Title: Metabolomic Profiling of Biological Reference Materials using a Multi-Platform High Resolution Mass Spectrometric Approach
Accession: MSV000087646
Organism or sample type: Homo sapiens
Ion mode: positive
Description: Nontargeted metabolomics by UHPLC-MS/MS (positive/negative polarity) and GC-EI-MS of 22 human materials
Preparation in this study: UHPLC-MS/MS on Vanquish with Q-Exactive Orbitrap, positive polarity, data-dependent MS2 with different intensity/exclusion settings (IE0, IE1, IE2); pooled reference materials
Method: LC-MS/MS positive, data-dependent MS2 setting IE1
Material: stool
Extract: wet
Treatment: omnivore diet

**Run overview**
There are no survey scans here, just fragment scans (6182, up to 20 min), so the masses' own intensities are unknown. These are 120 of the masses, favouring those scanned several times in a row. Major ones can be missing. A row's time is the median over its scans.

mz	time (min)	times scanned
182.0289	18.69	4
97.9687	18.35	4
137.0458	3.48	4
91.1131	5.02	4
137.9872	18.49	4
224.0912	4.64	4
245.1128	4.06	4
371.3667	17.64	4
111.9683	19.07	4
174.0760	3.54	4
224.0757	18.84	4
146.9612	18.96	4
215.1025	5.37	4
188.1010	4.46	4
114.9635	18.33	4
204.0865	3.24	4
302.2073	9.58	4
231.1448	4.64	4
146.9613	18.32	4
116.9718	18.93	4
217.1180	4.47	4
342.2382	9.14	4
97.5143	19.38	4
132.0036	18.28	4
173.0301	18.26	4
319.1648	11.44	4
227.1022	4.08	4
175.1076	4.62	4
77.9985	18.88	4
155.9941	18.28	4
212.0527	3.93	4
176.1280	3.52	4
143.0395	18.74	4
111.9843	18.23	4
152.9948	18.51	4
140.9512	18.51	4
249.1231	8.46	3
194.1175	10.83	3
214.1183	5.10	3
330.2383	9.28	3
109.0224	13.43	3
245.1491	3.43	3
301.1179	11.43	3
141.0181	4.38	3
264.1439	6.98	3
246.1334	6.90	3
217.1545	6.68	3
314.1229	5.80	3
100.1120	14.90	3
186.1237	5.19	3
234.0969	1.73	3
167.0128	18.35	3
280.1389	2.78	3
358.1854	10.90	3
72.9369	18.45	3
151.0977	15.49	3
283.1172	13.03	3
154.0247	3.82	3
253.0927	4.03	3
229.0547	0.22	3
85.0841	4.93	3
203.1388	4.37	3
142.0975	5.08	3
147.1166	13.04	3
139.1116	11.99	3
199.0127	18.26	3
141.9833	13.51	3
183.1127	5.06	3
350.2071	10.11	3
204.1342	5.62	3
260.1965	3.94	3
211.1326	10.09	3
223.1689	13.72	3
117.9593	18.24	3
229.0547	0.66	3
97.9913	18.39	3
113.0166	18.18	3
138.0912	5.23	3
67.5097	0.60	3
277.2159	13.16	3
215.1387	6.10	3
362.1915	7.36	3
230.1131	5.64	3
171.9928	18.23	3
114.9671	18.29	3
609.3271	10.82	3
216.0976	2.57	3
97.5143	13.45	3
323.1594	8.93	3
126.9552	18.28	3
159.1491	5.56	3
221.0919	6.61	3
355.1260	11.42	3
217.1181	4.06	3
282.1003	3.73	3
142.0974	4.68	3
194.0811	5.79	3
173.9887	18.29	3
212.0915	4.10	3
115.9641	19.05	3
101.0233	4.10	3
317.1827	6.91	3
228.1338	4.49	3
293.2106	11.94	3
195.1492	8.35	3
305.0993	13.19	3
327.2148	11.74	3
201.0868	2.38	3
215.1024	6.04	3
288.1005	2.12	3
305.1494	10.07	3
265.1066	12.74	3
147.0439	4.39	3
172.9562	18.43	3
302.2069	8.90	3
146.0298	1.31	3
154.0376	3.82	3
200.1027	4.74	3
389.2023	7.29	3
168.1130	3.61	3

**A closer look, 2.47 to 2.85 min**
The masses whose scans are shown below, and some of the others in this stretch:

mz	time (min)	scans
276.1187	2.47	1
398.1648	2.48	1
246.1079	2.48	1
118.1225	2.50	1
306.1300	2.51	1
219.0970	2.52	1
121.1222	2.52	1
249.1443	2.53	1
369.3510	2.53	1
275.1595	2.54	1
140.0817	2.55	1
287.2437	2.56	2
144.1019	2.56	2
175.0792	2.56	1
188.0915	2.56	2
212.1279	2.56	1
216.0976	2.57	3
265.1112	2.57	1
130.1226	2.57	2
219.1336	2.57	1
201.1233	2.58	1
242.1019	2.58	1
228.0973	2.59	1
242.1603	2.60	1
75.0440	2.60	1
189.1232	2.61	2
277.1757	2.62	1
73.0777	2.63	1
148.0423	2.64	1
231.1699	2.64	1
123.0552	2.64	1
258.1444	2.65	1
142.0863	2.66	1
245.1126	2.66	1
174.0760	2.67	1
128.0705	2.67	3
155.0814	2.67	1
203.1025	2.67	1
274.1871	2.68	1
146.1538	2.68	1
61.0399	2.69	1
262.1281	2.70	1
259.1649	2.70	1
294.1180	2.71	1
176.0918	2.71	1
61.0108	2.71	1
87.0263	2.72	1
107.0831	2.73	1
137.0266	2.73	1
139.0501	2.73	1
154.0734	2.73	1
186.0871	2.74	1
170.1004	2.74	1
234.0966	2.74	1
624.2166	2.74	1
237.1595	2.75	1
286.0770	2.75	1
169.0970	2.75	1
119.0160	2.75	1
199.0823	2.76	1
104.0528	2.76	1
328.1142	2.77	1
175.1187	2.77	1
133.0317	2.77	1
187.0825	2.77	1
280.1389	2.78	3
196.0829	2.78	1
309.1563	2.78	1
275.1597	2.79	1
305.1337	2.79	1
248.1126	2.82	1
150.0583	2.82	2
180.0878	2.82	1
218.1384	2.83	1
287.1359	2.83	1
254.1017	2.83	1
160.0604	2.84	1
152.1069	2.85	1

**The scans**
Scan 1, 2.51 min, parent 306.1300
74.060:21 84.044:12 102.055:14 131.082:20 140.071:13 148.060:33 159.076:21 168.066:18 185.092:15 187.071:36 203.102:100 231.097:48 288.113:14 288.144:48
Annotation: C11H20N3O7+; most likely C11H19N3O7 as [M+H]+. No structure assigned. Estimated probability 0.96.
Candidates for C11H19N3O7 [M+H]+, with the chance of each: 40% Thr-Glu-Gly, CC(O)C(N)C(=O)NC(CCC(=O)O)C(=O)NCC(=O)O | 60% not listed
Fragment ions: 74.060: C3H8NO+ | 84.044: C4H6NO+ | 102.055: C4H8NO2+ | 131.082: C5H11N2O2+ (C6H9NO5 lost) | 140.071: C7H10NO2+ (C4H10N2O5 lost) | 148.060: C5H10NO4+ (C6H10N2O3 lost) | 159.076: C6H11N2O3+ (C5H9NO4 lost) | 168.066: C8H10NO3+ (C3H10N2O4 lost) | 185.092: C8H13N2O3+ (C3H7NO4 lost) | 187.071: C7H11N2O4+ (C4H9NO3 lost) | 203.102: C8H15N2O4+ (C3H5NO3 lost) | 231.097: C9H15N2O5+ (C2H5NO2 lost)

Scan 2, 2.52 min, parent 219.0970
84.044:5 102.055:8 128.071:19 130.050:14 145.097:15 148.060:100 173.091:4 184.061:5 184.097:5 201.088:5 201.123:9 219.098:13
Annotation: C8H15N2O5+; most likely C8H14N2O5 as [M+H]+. No structure assigned. Estimated probability 0.99. Likely class: Carboxylic acids and derivatives.
Candidates for C8H14N2O5 [M+H]+, with the chance of each: 44% Alanine glutamate, CC(N)C(=O)NC(CCC(=O)O)C(=O)O | 56% not listed
Fragment ions: 84.044: C4H6NO+ (C4H9NO4 lost) | 102.055: C4H8NO2+ (C4H7NO3 lost) | 128.071: C6H10NO2+ (C2H5NO3 lost) | 130.050: C5H8NO3+ (C3H7NO2 lost) | 145.097: C6H13N2O2+ (C2H2O3 lost) | 148.060: C5H10NO4+ (C3H5NO lost) | 173.091: C7H13N2O3+ (CH2O2 lost) | 184.061: C8H10NO4+ (H2O + NH3 lost) | 201.088: C8H13N2O4+ (H2O lost) | 219.098: C8H15N2O5+ (precursor)

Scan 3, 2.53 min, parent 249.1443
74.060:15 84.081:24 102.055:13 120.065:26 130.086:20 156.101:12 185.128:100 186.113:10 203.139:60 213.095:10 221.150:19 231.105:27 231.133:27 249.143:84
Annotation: C10H21N2O5+; most likely C10H20N2O5 as [M+H]+. No structure assigned. Estimated probability 0.95. Likely class: Carboxylic acids and derivatives.
Fragment ions: 74.060: C3H8NO+ (C7H13NO4 lost) | 84.081: C5H10N+ (C5H11NO5 lost) | 102.055: C4H8NO2+ (C6H13NO3 lost) | 120.065: C4H10NO3+ (C6H11NO2 lost) | 130.086: C6H12NO2+ (C4H9NO3 lost) | 156.101: C8H14NO2+ (C2H7NO3 lost) | 185.128: C9H17N2O2+ (CH2O2 + H2O lost) | 186.113: C9H16NO3+ (CH5NO2 lost) | 203.139: C9H19N2O3+ (CH2O2 lost) | 221.150: C9H21N2O4+ (CO lost) | 249.143: C10H21N2O5+ (precursor)

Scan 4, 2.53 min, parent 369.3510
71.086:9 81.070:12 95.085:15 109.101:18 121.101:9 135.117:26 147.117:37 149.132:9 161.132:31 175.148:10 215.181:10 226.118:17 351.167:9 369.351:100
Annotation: Ion formula C27H45+; adduct and structure open. Estimated probability 1.00. Likely class: Steroids and steroid derivatives.
Fragment ions: 71.086: C5H11+ | 81.070: C6H9+ | 95.085: C7H11+ | 109.101: C8H13+ | 121.101: C9H13+ | 135.117: C10H15+ | 147.117: C11H15+ | 149.132: C11H17+ | 161.132: C12H17+ | 175.148: C13H19+ (C14H26 lost) | 369.351: C27H45+ (precursor)

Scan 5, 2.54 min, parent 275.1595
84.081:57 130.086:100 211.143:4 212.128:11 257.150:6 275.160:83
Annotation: C12H23N2O5+; most likely C12H22N2O5 as [M+H]+. No structure assigned. Estimated probability 0.95. Likely class: Carboxylic acids and derivatives.
Fragment ions: 84.081: C5H10N+ (C7H13NO5 lost) | 130.086: C6H12NO2+ (C6H11NO3 lost) | 211.143: C11H19N2O2+ (CH2O2 + H2O lost) | 212.128: C11H18NO3+ (CH5NO2 lost) | 257.150: C12H21N2O4+ (H2O lost) | 275.160: C12H23N2O5+ (precursor)

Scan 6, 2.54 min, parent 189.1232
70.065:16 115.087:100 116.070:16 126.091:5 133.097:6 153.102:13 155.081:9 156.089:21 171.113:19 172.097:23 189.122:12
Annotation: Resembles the [M+H]+ spectrum of 3-hydroxybutyroyl ornithine (CC(O)CC(=O)NC(CCCN)C(=O)O, m/z 219.1339); the precursor differs by -CH2O. That gives C8H16N2O3 ([M+H]+). The scaffold is a hypothesis.
Fragment ions: 70.065: C4H8N+ (C4H9NO3 lost) | 115.087: C5H11N2O+ (C3H6O2 lost) | 116.070: C5H10NO2+ (C3H7NO lost) | 126.091: C7H12NO+ (CH5NO2 lost) | 133.097: C5H13N2O2+ (C3H4O lost) | 153.102: C8H13N2O+ (2 H2O lost) | 171.113: C8H15N2O2+ (H2O lost) | 172.097: C8H14NO3+ (NH3 lost) | 189.122: C8H17N2O3+ (precursor)

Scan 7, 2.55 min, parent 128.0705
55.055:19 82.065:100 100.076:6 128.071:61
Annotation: Ion formula C6H10NO2+; adduct and structure open. Estimated probability 1.00.
Fragment ions: 55.055: C4H7+ (C2H3NO2 lost) | 82.065: C5H8N+ (CH2O2 lost) | 100.076: C5H10NO+ (CO lost) | 128.071: C6H10NO2+ (precursor)

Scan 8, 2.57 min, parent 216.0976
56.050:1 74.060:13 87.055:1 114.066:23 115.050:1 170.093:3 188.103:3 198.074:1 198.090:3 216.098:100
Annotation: C8H14N3O4+; most likely C8H13N3O4 as [M+H]+. No structure assigned. Estimated probability 0.74.
Fragment ions: 56.050: C3H6N+ (C5H8N2O4 lost) | 74.060: C3H8NO+ (C5H6N2O3 lost) | 87.055: C3H7N2O+ (C5H7NO3 lost) | 114.066: C4H8N3O+ (C4H6O3 lost) | 115.050: C4H7N2O2+ (C4H7NO2 lost) | 170.093: C7H12N3O2+ (CH2O2 lost) | 188.103: C7H14N3O3+ (CO lost) | 216.098: C8H14N3O4+ (precursor)

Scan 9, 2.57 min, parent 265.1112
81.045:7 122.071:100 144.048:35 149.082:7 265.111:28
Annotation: Ion formula C12H17N4OS+; adduct and structure open. Estimated probability 1.00. Likely class: Diazines.
Fragment ions: 81.045: C4H5N2+ (C8H12N2OS lost) | 122.071: C6H8N3+ (C6H9NOS lost) | 144.048: C6H10NOS+ (C6H7N3 lost) | 149.082: C7H9N4+ (C5H8OS lost) | 265.111: C12H17N4OS+ (precursor)

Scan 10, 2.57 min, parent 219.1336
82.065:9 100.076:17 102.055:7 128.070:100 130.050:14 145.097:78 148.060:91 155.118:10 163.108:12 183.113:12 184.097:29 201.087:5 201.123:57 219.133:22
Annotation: C9H19N2O4+; most likely C9H18N2O4 as [M+H]+. No structure assigned. Estimated probability 0.98. Likely class: Carboxylic acids and derivatives.
Fragment ions: 82.065: C5H8N+ (C4H11NO4 lost) | 100.076: C5H10NO+ (C4H9NO3 lost) | 102.055: C4H8NO2+ (C5H11NO2 lost) | 128.070: C6H10NO2+ (C3H9NO2 lost) | 130.050: C5H8NO3+ (C4H11NO lost) | 145.097: C6H13N2O2+ (C3H6O2 lost) | 148.060: C5H10NO4+ (C4H9N lost) | 155.118: C8H15N2O+ (CH2O2 + H2O lost) | 163.108: C6H15N2O3+ (C3H4O lost) | 183.113: C9H15N2O2+ (2 H2O lost) | 184.097: C9H14NO3+ (H2O + NH3 lost) | 201.123: C9H17N2O3+ (H2O lost) | 219.133: C9H19N2O4+ (precursor)

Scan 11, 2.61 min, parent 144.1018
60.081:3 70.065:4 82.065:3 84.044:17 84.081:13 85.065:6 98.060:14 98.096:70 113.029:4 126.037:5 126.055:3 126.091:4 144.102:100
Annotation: Ion formula C7H14NO2+; adduct and structure open. Estimated probability 1.00.
Fragment ions: 60.081: C3H10N+ (C4H4O2 lost) | 70.065: C4H8N+ (C3H6O2 lost) | 82.065: C5H8N+ (C2H6O2 lost) | 84.044: C4H6NO+ (C3H8O lost) | 84.081: C5H10N+ (C2H4O2 lost) | 85.065: C5H9O+ (C2H5NO lost) | 98.060: C5H8NO+ (C2H6O lost) | 98.096: C6H12N+ (CH2O2 lost) | 126.091: C7H12NO+ (H2O lost) | 144.102: C7H14NO2+ (precursor)

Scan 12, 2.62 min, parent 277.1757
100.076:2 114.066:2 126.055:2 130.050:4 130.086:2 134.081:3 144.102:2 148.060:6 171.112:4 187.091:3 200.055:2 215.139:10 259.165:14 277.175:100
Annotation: C12H25N2O5+; most likely C12H24N2O5 as [M+H]+. No structure assigned. Estimated probability 0.78.
Fragment ions: 100.076: C5H10NO+ (C7H15NO4 lost) | 126.055: C6H8NO2+ | 130.050: C5H8NO3+ (C7H17NO2 lost) | 130.086: C6H12NO2+ (C6H13NO3 lost) | 134.081: C5H12NO3+ (C7H13NO2 lost) | 144.102: C7H14NO2+ (C5H11NO3 lost) | 148.060: C5H10NO4+ (C7H15NO lost) | 171.112: C8H15N2O2+ (C4H10O3 lost) | 215.139: C10H19N2O3+ (C2H6O2 lost) | 259.165: C12H23N2O4+ (H2O lost) | 277.175: C12H25N2O5+ (precursor)

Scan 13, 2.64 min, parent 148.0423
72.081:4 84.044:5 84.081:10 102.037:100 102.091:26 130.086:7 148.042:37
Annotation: C5H10NO2S+; most likely C5H9NO2S as [M+H]+. No structure assigned. Estimated probability 0.96. Likely class: Carboxylic acids and derivatives.
Candidates for C5H9NO2S [M+H]+, with the chance of each: 7% thiomorpholine-3-carboxylic acid, O=C(O)C1CSCCN1 | 4% 1,3-thiazinane-4-carboxylic acid, O=C(O)C1CCSCN1 | 89% not listed
Fragment ions: 72.081: C4H10N+ (CO2S lost) | 84.044: C4H6NO+ (CH4OS lost) | 84.081: C5H10N+ (O2S lost) | 102.037: C4H8NS+ (CH2O2 lost) | 148.042: C5H10NO2S+ (precursor)

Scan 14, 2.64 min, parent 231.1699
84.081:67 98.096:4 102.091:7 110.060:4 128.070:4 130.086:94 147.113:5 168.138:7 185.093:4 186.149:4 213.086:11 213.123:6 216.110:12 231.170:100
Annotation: Level 3: related to the [M+H]+ ion of N-Methyllysine, CNCCCCC(N)C(=O)O, with +C4H6O (+70.0419 Da). Formula C11H22N2O3, [M+H]+. Treat the relationship as a lead only.
Fragment ions: 84.081: C5H10N+ (C6H13NO3 lost) | 98.096: C6H12N+ (C5H11NO3 lost) | 130.086: C6H12NO2+ (C5H11NO lost) | 168.138: C10H18NO+ (CH5NO2 lost) | 186.149: C10H20NO2+ (CH3NO lost) | 231.170: C11H23N2O3+ (precursor)

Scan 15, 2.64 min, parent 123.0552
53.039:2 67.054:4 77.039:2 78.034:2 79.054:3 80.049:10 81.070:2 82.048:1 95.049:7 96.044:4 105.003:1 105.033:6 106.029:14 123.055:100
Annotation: C6H7N2O+; most likely C6H6N2O as [M+H]+. No structure assigned. Estimated probability 0.94.
Candidates for C6H6N2O [M+H]+, with the chance of each: 41% Nicotinamide, NC(=O)c1cccnc1 | 9% 2-amino-4-iminocyclohexa-2,5-dien-1-one, N=C1C=CC(=O)C(N)=C1 | 7% 3-amino-4-iminocyclohexa-2,5-dien-1-one, N=C1C=CC(=O)C=C1N | 6% Isonicotinamide, NC(=O)c1ccncc1 | 37% not listed
Fragment ions: 53.039: C4H5+ (C2H2N2O lost) | 67.054: C5H7+ (CN2O lost) | 78.034: C5H4N+ (CH3NO lost) | 80.049: C5H6N+ (HNCO lost) | 96.044: C5H6NO+ (HCN lost) | 106.029: C6H4NO+ (NH3 lost) | 123.055: C6H7N2O+ (precursor)

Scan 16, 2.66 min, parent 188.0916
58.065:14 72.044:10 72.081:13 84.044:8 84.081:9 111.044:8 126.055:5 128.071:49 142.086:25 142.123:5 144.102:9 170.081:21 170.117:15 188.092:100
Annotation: Ion formula C8H14NO4+; adduct and structure open. Estimated probability 0.99.
Fragment ions: 58.065: C3H8N+ (C5H6O4 lost) | 72.044: C3H6NO+ (C5H8O3 lost) | 72.081: C4H10N+ (C4H4O4 lost) | 84.044: C4H6NO+ (C4H8O3 lost) | 84.081: C5H10N+ (C3H4O4 lost) | 111.044: C6H7O2+ (C2H7NO2 lost) | 126.055: C6H8NO2+ (C2H6O2 lost) | 128.071: C6H10NO2+ (C2H4O2 lost) | 142.086: C7H12NO2+ (CH2O2 lost) | 144.102: C7H14NO2+ (CO2 lost) | 170.081: C8H12NO3+ (H2O lost) | 188.092: C8H14NO4+ (precursor)

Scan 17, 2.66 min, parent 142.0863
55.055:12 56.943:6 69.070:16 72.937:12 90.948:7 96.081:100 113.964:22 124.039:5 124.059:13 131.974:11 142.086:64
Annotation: Ion formula C7H12NO2+; adduct and structure open. Estimated probability 0.97. Likely class: Carboxylic acids and derivatives.
Fragment ions: 55.055: C4H7+ (C3H5NO2 lost) | 69.070: C5H9+ (C2H3NO2 lost) | 96.081: C6H10N+ (CH2O2 lost) | 142.086: C7H12NO2+ (precursor)

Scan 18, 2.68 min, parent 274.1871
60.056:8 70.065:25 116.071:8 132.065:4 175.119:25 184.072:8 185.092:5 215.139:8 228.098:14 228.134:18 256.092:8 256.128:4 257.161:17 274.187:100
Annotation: Ion C11H24N5O3+; neutral C11H23N5O3, RDBE 3; structure open.
Fragment ions: 70.065: C4H8N+ | 116.071: C5H10NO2+ (C6H14N4O lost) | 132.065: C5H10NO3+ (C6H14N4 lost) | 175.119: C6H15N4O2+ (C5H9NO lost) | 185.092: C8H13N2O3+ (C3H11N3 lost) | 215.139: C10H19N2O3+ (CH5N3 lost) | 228.134: C10H18N3O3+ (CH6N2 lost) | 257.161: C11H21N4O3+ (NH3 lost) | 274.187: C11H24N5O3+ (precursor)

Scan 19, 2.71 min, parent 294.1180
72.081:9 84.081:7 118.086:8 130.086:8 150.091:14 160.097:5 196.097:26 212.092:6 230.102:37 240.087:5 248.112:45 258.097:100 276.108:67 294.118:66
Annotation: C11H20NO8+; most likely C11H19NO8 as [M+H]+. No structure assigned. Estimated probability 0.97. Likely class: Carboxylic acids and derivatives.
Candidates for C11H19NO8 [M+H]+, with the chance of each: 22% CC(C)C(NC(=O)C1OC(O)C(O)C(O)C1O)C(=O)O (in silico) | 78% not listed
Fragment ions: 72.081: C4H10N+ | 84.081: C5H10N+ | 118.086: C5H12NO2+ (C6H8O6 lost) | 130.086: C6H12NO2+ (C5H8O6 lost) | 150.091: C9H12NO+ | 160.097: C7H14NO3+ (C4H6O5 lost) | 196.097: C10H14NO3+ | 212.092: C10H14NO4+ | 230.102: C10H16NO5+ (CH2O2 + H2O lost) | 240.087: C11H14NO5+ (3 H2O lost) | 248.112: C10H18NO6+ (CH2O2 lost) | 258.097: C11H16NO6+ (2 H2O lost) | 276.108: C11H18NO7+ (H2O lost) | 294.118: C11H20NO8+ (precursor)

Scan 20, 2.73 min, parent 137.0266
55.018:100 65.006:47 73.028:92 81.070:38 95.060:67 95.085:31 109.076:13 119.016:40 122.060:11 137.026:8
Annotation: [M+H]+ of C4H8O3S; best candidate, uncertain: 3-methylsulfinylpropanoic acid, C[S+]([O-])CCC(=O)O. A better scan would help confirm this. Estimated probability 0.63.
Candidates for C4H8O3S [M+H]+, with the chance of each: 63% 3-methylsulfinylpropanoic acid, C[S+]([O-])CCC(=O)O | 37% not listed
Fragment ions: 55.018: C3H3O+ | 65.006: CH5OS+ (C3H4O2 lost) | 73.028: C3H5O2+ (CH4OS lost) | 119.016: C4H7O2S+ (H2O lost) | 137.026: C4H9O3S+ (precursor)

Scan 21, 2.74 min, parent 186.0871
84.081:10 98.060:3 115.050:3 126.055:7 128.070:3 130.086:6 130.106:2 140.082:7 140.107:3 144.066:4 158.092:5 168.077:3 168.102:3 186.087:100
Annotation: Ion formula C7H12N3O3+; adduct and structure open. Estimated probability 0.97.
Fragment ions: 84.081: C5H10N+ (C2H2N2O3 lost) | 98.060: C5H8NO+ (C2H4N2O2 lost) | 115.050: C4H7N2O2+ (C3H5NO lost) | 126.055: C6H8NO2+ (CH4N2O lost) | 128.070: C6H10NO2+ (CH2N2O lost) | 130.086: C6H12NO2+ (CN2O lost) | 140.082: C6H10N3O+ (CH2O2 lost) | 144.066: C6H10NO3+ (CH2N2 lost) | 158.092: C6H12N3O2+ (CO lost) | 168.077: C7H10N3O2+ (H2O lost) | 186.087: C7H12N3O3+ (precursor)

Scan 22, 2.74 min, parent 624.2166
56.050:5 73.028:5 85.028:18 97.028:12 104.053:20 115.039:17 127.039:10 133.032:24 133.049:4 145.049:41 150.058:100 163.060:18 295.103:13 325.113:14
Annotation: Fragments with one fitting formula: 163.060 C6H11O5+, 145.049 C6H9O4+, 127.039 C6H7O3+, 115.039 C5H7O3+, 97.028 C5H5O2+, 85.028 C4H5O2+, 56.050 C3H6N+. Often a marker: 163.060 (hexose oxonium); isomers are possible.

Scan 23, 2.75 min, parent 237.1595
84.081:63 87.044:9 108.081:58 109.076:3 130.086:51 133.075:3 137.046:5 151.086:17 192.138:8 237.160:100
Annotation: Ion formula C13H21N2O2+; adduct and structure open. Estimated probability 0.98. Likely class: Carboxylic acids and derivatives.
Fragment ions: 84.081: C5H10N+ (C8H11NO2 lost) | 87.044: C4H7O2+ (C9H14N2 lost) | 108.081: C7H10N+ (C6H11NO2 lost) | 109.076: C6H9N2+ (C7H12O2 lost) | 130.086: C6H12NO2+ (C7H9N lost) | 133.075: C8H9N2+ (C5H12O2 lost) | 151.086: C8H11N2O+ (C5H10O lost) | 192.138: C12H18NO+ (CH3NO lost) | 237.160: C13H21N2O2+ (precursor)

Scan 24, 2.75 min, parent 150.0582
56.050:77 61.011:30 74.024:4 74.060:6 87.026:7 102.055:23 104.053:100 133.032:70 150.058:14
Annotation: Level 2: Methionine | C5H11NO2S | [M+H]+ | CSCCC(N)C(=O)O. Compound class: Organic acids and derivatives / Carboxylic acids and derivatives.
Fragment ions: 56.050: C3H6N+ (C2H6O2S lost) | 61.011: C2H5S+ (C3H7NO2 lost) | 74.024: C2H4NO2+ (C3H8S lost) | 74.060: C3H8NO+ (C2H4OS lost) | 87.026: C4H7S+ (CH5NO2 lost) | 102.055: C4H8NO2+ (CH4S lost) | 104.053: C4H10NS+ (CH2O2 lost) | 133.032: C5H9O2S+ (NH3 lost) | 150.058: C5H12NO2S+ (precursor)

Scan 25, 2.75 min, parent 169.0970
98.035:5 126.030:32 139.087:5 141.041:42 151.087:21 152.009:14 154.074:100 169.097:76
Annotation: C8H13N2O2+; most likely C8H12N2O2 as [M+H]+. No structure assigned. Estimated probability 0.84.
Fragment ions: 139.087: C7H11N2O+ (CH2O lost) | 151.087: C8H11N2O+ (H2O lost) | 154.074: C7H10N2O2+• | 169.097: C8H13N2O2+ (precursor)

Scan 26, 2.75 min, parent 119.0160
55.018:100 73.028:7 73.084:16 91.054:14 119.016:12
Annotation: Comes out with scan 20, and together they fit one molecule, C4H8O3S, as [M+H]+ there and [M+H-H2O]+ here. The ion is then C4H7O2S+.
Fragment ions: 55.018: C3H3O+ (CH4OS lost) | 73.028: C3H5O2+ (CH2S lost) | 119.016: C4H7O2S+ (precursor)

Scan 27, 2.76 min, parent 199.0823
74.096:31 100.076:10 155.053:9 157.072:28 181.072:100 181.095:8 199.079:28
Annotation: C7H11N4O3+; most likely C7H10N4O3 as [M+H]+. No structure assigned. Estimated probability 0.96. Likely class: Organonitrogen compounds.
Fragment ions: 100.076: C5H10NO+ (C2HN3O2 lost) | 157.072: C5H9N4O2+ (C2H2O lost) | 181.072: C7H9N4O2+ (H2O lost)

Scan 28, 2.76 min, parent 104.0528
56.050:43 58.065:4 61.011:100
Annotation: Ion formula C4H10NS+; adduct and structure open. Possibly formed in the source. Estimated probability 1.00.
Fragment ions: 56.050: C3H6N+ (CH4S lost) | 58.065: C3H8N+ (CH2S lost) | 61.011: C2H5S+ (C2H5N lost)

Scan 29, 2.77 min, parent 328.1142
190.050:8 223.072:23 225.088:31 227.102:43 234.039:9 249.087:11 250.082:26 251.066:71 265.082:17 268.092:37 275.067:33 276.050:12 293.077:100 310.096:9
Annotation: Candidate ion formulas, none certain: C13H18N3O7+ 0.10. Precursor loses H2O + NH3 to 293.077, C2H4O2 to 268.092.

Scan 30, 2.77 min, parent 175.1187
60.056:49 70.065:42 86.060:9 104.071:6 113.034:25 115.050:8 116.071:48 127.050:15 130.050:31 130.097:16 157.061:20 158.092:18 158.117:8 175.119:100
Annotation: Tentative: Arginine (C6H14N4O2, [M+H]+), N=C(N)NCCCC(N)C(=O)O, or a close isomer. Compound class: Carboxylic acids and derivatives.
Fragment ions: 70.065: C4H8N+ (C2H7N3O2 lost) | 116.071: C5H10NO2+ (CH5N3 lost) | 130.097: C5H12N3O+ (CH3NO lost) | 158.092: C6H12N3O2+ (NH3 lost) | 175.119: C6H15N4O2+ (precursor)

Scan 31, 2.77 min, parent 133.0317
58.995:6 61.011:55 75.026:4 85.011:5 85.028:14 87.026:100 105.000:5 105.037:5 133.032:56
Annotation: Appears at about the same time as scan 24, and together they fit one molecule, C5H11NO2S, as [M+H]+ there and [M+H-NH3]+ here. So this ion is probably C5H9O2S+.
Fragment ions: 58.995: C2H3S+ (C3H6O2 lost) | 61.011: C2H5S+ (C3H4O2 lost) | 75.026: C3H7S+ (C2H2O2 lost) | 85.011: C4H5S+ (CH4O2 lost) | 85.028: C4H5O2+ (CH4S lost) | 87.026: C4H7S+ (CH2O2 lost) | 105.000: C3H5O2S+ (C2H4 lost) | 105.037: C4H9OS+ (CO lost) | 133.032: C5H9O2S+ (precursor)

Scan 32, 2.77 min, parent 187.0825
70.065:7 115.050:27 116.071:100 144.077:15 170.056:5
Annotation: Ion formula C6H11N4O3+; adduct and structure open. Estimated probability 0.93.
Fragment ions: 70.065: C4H8N+ (C2H3N3O3 lost) | 115.050: C4H7N2O2+ (C2H4N2O lost) | 116.071: C5H10NO2+ (CHN3O lost) | 144.077: C5H10N3O2+ (HNCO lost) | 170.056: C6H8N3O3+ (NH3 lost)

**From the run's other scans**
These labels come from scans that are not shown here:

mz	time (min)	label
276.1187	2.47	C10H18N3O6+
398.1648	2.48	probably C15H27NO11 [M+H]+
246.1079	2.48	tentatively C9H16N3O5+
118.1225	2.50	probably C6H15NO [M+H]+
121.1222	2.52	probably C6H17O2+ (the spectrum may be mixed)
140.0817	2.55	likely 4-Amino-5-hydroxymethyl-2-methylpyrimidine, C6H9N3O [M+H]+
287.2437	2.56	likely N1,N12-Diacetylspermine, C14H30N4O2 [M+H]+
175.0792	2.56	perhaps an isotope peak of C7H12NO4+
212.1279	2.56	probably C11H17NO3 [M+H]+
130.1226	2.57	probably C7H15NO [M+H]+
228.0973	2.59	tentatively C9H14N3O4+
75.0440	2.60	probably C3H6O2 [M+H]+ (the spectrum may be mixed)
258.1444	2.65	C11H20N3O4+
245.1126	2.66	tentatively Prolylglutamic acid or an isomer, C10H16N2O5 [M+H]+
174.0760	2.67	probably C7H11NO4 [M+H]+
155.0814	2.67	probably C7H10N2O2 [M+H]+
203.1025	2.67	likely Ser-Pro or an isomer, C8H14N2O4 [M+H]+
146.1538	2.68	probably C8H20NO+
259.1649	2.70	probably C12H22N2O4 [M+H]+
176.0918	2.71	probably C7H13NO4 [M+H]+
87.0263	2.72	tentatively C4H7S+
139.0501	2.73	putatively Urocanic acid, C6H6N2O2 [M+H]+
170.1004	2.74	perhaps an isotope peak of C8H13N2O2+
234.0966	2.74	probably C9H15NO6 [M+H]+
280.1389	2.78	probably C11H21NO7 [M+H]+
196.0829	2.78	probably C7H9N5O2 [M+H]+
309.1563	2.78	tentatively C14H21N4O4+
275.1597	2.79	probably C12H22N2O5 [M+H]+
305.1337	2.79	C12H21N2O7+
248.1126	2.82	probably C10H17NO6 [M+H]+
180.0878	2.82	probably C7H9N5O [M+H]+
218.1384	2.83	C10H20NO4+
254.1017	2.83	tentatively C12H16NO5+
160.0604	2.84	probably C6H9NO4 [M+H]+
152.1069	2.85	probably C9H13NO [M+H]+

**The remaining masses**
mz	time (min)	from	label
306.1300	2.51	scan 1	probably C11H19N3O7 [M+H]+
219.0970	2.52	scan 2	probably C8H14N2O5 [M+H]+
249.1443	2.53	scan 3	probably C10H20N2O5 [M+H]+
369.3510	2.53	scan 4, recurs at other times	C27H45+ (perhaps background, or a peak's tail)
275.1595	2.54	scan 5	probably C12H22N2O5 [M+H]+
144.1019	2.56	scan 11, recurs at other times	C7H14NO2+ (perhaps background, or a peak's tail)
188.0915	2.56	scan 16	C8H14NO4+
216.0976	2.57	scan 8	probably C8H13N3O4 [M+H]+
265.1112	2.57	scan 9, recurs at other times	C12H17N4OS+ (perhaps background, or a peak's tail)
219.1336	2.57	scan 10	probably C9H18N2O4 [M+H]+
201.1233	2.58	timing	probably [M+H-H2O]+ of the molecule that gives 219.1336 (C9H18N2O4)
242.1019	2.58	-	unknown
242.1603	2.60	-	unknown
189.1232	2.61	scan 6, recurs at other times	probably C8H16N2O3 [M+H]+ (perhaps background, or a peak's tail)
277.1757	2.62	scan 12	probably C12H24N2O5 [M+H]+
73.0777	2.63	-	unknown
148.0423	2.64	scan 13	probably C5H9NO2S [M+H]+
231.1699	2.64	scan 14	probably C11H22N2O3 [M+H]+
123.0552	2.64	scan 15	probably C6H6N2O [M+H]+
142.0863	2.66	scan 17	C7H12NO2+
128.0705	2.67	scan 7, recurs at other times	C6H10NO2+ (perhaps background, or a peak's tail)
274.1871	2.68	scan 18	C11H24N5O3+
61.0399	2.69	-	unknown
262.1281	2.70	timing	probably [M+H-H2O]+ of the molecule that gives 280.1389 (C11H21NO7)
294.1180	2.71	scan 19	probably C11H19NO8 [M+H]+
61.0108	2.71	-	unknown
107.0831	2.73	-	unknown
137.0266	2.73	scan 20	tentatively 3-methylsulfinylpropanoic acid, C4H8O3S [M+H]+
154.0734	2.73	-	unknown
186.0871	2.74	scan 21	C7H12N3O3+
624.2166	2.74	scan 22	unknown
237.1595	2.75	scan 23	C13H21N2O2+
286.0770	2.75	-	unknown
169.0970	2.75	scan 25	probably C8H12N2O2 [M+H]+
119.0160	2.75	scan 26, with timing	probably [M+H-H2O]+ of the molecule that gives 137.0266 (tentatively 3-methylsulfinylpropanoic acid)
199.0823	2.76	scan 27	probably C7H10N4O3 [M+H]+
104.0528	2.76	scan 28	C4H10NS+
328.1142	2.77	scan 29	unknown
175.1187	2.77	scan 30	tentatively Arginine or an isomer, C6H14N4O2 [M+H]+
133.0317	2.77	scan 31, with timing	probably [M+H-NH3]+ of the molecule that gives 150.0583 (putatively Methionine)
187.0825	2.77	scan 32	C6H11N4O3+
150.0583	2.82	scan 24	putatively Methionine, C5H11NO2S [M+H]+
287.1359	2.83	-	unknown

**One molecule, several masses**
- At 2.57 min, 2 masses probably come from one molecule, C9H18N2O4: 219.1336 [M+H]+ and 201.1233 [M+H-H2O]+.
- At 2.73 min, 2 masses probably come from one molecule, tentatively 3-methylsulfinylpropanoic acid (C4H8O3S): 137.0266 [M+H]+ and 119.0160 [M+H-H2O]+.
- At 2.78 min, 2 masses probably come from one molecule, C11H21NO7: 280.1389 [M+H]+ and 262.1281 [M+H-H2O]+.
- At 2.82 min, 2 masses probably come from one molecule, putatively Methionine (C5H11NO2S): 150.0583 [M+H]+ and 133.0317 [M+H-NH3]+.